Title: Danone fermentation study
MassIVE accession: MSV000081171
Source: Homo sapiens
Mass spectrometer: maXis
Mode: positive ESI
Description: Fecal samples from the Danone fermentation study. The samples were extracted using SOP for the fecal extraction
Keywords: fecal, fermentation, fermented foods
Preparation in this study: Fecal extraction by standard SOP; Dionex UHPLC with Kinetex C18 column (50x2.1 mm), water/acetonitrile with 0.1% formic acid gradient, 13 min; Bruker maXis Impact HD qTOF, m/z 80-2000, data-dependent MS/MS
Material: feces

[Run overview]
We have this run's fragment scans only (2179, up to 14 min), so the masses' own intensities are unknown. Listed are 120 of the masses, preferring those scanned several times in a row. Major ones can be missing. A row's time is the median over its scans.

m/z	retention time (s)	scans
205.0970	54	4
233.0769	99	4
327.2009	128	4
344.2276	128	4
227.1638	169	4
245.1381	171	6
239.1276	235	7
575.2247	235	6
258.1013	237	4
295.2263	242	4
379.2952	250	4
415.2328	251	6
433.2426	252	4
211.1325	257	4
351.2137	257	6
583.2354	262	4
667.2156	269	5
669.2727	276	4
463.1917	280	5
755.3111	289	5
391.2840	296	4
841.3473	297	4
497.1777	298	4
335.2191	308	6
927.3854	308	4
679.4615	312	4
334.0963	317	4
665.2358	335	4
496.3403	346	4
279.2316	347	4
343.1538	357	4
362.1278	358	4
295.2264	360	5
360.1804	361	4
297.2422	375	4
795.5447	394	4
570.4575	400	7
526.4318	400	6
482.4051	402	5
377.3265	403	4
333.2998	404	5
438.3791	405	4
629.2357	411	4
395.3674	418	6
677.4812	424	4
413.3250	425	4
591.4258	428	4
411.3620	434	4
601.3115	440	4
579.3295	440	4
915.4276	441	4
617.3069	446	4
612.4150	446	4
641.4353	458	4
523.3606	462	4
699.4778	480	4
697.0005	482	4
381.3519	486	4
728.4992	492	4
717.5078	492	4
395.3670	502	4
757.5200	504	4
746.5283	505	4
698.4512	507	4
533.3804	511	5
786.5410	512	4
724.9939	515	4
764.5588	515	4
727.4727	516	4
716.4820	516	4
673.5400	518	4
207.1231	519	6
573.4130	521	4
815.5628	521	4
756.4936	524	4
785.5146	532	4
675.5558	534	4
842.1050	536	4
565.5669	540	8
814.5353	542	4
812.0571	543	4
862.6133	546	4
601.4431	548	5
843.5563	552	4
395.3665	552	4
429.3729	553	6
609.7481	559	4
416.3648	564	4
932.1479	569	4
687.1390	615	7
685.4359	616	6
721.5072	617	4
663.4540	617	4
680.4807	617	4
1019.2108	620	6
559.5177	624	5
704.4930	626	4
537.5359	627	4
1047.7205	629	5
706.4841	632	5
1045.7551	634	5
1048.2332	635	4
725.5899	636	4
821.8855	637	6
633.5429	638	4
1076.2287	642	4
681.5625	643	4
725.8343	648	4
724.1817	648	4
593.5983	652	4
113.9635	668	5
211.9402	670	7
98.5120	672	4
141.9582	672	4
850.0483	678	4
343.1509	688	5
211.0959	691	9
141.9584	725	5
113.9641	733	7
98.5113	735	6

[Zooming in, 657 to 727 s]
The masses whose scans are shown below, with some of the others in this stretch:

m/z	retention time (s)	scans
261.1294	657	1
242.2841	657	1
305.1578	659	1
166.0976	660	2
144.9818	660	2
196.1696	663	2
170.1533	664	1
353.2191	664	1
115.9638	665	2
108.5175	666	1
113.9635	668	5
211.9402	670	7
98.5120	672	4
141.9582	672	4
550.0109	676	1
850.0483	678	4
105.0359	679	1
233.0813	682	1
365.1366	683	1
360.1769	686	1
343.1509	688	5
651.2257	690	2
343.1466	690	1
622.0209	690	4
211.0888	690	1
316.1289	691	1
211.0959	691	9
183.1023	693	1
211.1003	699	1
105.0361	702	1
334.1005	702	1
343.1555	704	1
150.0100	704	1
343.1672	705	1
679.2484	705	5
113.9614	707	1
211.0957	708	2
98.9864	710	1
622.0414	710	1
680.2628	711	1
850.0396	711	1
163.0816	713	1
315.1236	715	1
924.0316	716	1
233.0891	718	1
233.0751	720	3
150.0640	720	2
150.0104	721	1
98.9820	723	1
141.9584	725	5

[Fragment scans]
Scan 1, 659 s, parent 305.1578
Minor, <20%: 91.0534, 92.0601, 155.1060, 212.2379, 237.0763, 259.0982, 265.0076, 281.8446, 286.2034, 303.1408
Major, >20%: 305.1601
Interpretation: By mass alone: 155.1060 C9H15O2+, 91.0534 C7H7+. Possible markers: 91.0534 (benzyl or tropylium). No formula scored well. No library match.

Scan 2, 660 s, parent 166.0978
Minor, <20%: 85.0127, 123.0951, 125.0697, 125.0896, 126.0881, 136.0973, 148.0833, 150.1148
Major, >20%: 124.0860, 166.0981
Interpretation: C8H12N3O+; most likely C8H11N3O as [M+H]+. No structure assigned. A better scan would help confirm this.
Ranked candidates for C8H11N3O [M+H]+: CC(=O)Nc1ccc(C)c(N)n1 (in silico), p=8% | CC(=O)Nc1cc(C)cc(N)n1 (in silico), p=3% | CC(=O)Nc1nc(N)ccc1C (in silico), p=3% | not listed, p=86%
Peaks: 124.0860 C6H10N3+ (loss of C2H2O) | 125.0697 C6H9N2O+ (loss of C2H3N) | 166.0981 C8H12N3O+ precursor

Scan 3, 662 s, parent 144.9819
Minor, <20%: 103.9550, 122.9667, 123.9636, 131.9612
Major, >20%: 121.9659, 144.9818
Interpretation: Likely inorganic or metal-containing ion.

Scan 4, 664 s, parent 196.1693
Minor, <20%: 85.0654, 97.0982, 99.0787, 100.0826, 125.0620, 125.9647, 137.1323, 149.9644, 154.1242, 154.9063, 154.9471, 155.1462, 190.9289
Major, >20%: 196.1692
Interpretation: Tentative composition C12H22NO+.

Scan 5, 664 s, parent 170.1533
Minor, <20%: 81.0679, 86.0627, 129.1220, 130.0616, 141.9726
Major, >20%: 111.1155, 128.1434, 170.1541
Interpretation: C10H20NO+; most likely C10H19NO as [M+H]+. No structure assigned. A better scan would help confirm this.
Ranked candidates for C10H19NO [M+H]+: N-oct-7-enylacetamide, C=CCCCCCCNC(C)=O, p=10% | not listed, p=90%
Peaks: 111.1155 C8H15+ (loss of C2H5NO) | 128.1434 C8H18N+ (loss of C2H2O) | 170.1541 C10H20NO+ precursor

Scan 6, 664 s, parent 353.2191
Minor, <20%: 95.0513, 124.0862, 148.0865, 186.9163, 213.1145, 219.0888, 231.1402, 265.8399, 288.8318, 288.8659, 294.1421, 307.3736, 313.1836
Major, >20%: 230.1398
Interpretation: By mass alone: 148.0865 C8H10N3+, 124.0862 C6H10N3+. No formula scored well. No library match.

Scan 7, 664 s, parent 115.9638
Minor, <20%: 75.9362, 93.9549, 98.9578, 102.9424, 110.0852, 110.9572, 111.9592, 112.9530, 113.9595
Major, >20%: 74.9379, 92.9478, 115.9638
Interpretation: Likely inorganic or metal-containing ion.

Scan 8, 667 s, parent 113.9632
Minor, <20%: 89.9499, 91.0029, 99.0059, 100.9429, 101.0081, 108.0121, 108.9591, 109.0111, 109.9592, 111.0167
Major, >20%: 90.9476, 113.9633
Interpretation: Likely inorganic or metal-containing ion.

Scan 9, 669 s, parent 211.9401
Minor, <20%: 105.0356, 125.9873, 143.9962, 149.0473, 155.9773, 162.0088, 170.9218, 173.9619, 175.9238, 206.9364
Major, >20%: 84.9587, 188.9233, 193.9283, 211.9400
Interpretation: Likely inorganic or metal-containing ion.

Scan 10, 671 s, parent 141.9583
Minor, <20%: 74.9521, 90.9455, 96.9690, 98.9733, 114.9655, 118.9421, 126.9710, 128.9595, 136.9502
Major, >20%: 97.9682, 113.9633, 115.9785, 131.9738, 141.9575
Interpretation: Likely inorganic or metal-containing ion.

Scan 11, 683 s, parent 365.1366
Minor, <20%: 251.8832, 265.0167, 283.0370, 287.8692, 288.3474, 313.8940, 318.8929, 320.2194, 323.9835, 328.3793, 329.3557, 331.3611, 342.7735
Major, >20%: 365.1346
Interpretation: The ion is C20H22NaO5+. This ion alone may not settle the call.

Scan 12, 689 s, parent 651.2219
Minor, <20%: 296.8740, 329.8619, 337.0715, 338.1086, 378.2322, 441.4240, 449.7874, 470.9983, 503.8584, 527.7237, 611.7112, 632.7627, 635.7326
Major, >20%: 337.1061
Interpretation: Tentative composition C36H36NaO10+. A better scan would help confirm this.
Peaks: 337.1061 C20H17O5+

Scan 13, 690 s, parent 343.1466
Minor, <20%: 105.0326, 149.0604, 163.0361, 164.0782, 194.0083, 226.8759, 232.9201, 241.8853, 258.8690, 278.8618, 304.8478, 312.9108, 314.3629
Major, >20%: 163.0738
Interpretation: Tentative composition C19H23N2O2S+. A better scan would help confirm this.

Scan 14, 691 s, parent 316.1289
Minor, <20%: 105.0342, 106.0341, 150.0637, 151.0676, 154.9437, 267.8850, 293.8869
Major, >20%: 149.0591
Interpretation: Ranked ion formulas (unconfirmed): C16H18N3O4+, score 0.22. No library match.

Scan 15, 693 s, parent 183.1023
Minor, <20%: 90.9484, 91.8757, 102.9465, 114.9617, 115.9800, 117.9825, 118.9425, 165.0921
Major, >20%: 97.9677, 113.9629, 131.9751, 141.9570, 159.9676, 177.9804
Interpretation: Likely inorganic or metal-containing ion.

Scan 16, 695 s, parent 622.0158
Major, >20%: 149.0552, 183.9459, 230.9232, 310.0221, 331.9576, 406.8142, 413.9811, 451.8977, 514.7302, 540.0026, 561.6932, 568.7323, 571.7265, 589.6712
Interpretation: Likely inorganic or metal-containing ion.

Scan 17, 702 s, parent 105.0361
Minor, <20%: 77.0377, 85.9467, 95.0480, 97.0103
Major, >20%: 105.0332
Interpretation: Tentative composition C7H5O+.

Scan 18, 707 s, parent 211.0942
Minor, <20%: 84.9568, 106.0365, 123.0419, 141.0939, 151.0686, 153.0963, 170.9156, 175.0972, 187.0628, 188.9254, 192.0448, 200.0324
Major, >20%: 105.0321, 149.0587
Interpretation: Tentative composition C9H16NaO4+. A better scan would help confirm this.

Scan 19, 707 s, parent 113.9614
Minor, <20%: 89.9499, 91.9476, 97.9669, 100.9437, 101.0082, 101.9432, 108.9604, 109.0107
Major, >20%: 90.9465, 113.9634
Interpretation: Likely inorganic or metal-containing ion.

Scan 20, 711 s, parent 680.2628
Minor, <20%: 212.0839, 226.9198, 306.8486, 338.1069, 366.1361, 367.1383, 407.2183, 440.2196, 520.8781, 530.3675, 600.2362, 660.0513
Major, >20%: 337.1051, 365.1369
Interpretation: Ranked ion formulas (unconfirmed): C35H42N3O9S+, score 0.08. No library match.

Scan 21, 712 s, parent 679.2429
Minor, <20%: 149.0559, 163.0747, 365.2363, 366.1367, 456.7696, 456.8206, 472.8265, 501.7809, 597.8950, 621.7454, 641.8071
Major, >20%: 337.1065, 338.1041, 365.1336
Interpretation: C35H35N8O5S+; most likely C35H34N8O5S as [M+H]+. No structure assigned. A better scan would help confirm this.
Ranked candidates for C35H34N8O5S [M+H]+: [C-]#[N+]C(=Cc1cc2c(s1)-c1ccc(N(C)CCOC(=O)NCc3ccc(COc4nc(N)nc5nc[nH]c45)cc3)cc1C2(C)C)C(=O)OC, p=19% | COC(=O)C(C#N)=Cc1cc2c(s1)-c1ccc(N(C)CCOC(=O)NCc3ccc(COc4nc(N)nc5nc[nH]c45)cc3)cc1C2(C)C, p=10% | not listed, p=71%
Peaks: 338.1041 C16H20NO5S+

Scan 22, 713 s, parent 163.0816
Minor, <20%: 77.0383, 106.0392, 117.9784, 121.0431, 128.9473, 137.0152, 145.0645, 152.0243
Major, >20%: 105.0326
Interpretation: No formula scored well. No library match.

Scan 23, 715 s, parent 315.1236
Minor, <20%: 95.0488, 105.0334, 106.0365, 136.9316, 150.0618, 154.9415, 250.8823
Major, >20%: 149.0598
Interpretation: [M+H]+ of C18H18O5; probably Diethylene glycol dibenzoate, O=C(OCCOCCOC(=O)c1ccccc1)c1ccccc1 or a near isomer.
Ranked candidates for C18H18O5 [M+H]+: Diethylene glycol dibenzoate, O=C(OCCOCCOC(=O)c1ccccc1)c1ccccc1, p=42% | not listed, p=58%
Peaks: 105.0334 C7H5O+ | 149.0598 C9H9O2+

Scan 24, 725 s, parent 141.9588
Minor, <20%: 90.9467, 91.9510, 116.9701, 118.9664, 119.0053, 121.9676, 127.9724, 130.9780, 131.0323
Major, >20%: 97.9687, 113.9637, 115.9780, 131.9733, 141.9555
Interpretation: Likely inorganic or metal-containing ion.

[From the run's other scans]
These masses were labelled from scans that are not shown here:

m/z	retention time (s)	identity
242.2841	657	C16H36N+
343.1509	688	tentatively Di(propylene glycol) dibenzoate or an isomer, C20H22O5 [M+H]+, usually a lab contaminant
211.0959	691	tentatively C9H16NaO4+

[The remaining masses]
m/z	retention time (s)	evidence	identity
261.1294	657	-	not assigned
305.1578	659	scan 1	not assigned
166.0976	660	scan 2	probably C8H11N3O [M+H]+
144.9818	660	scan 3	probably an inorganic or metal-containing ion
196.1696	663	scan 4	tentatively C12H22NO+
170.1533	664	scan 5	probably C10H19NO [M+H]+
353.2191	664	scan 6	not assigned
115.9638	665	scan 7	probably an inorganic or metal-containing ion
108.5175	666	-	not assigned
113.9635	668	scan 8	probably an inorganic or metal-containing ion
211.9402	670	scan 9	probably an inorganic or metal-containing ion
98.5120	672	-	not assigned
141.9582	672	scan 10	probably an inorganic or metal-containing ion
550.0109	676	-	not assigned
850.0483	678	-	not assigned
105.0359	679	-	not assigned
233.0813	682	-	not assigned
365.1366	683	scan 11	probably C20H22NaO5+
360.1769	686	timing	probably [M+NH4]+ of the molecule that gives 343.1509 (tentatively Di(propylene glycol) dibenzoate or an isomer), usually a lab contaminant
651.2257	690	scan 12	tentatively C36H36NaO10+
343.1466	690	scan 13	tentatively C19H23N2O2S+
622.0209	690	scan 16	probably an inorganic or metal-containing ion
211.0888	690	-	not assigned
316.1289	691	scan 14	not assigned
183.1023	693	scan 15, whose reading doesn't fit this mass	not assigned
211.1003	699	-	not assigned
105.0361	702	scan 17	tentatively C7H5O+
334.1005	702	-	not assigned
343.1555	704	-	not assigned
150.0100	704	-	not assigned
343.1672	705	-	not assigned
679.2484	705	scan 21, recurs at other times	probably C35H34N8O5S [M+H]+ (perhaps background, or a peak's tail)
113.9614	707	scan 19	probably an inorganic or metal-containing ion
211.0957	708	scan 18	tentatively C9H16NaO4+
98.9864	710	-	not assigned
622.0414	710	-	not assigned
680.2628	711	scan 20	not assigned
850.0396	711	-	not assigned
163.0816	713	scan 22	not assigned
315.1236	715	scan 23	likely Diethylene glycol dibenzoate or an isomer, C18H18O5 [M+H]+, usually a lab contaminant
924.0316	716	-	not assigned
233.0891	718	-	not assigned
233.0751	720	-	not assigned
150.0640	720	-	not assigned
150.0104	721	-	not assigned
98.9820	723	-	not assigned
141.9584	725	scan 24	probably an inorganic or metal-containing ion

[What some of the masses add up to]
- At 688 s, 2 masses probably come from one molecule, tentatively Di(propylene glycol) dibenzoate or an isomer (C20H22O5), usually a lab contaminant: 343.1509 [M+H]+ and 360.1769 [M+NH4]+.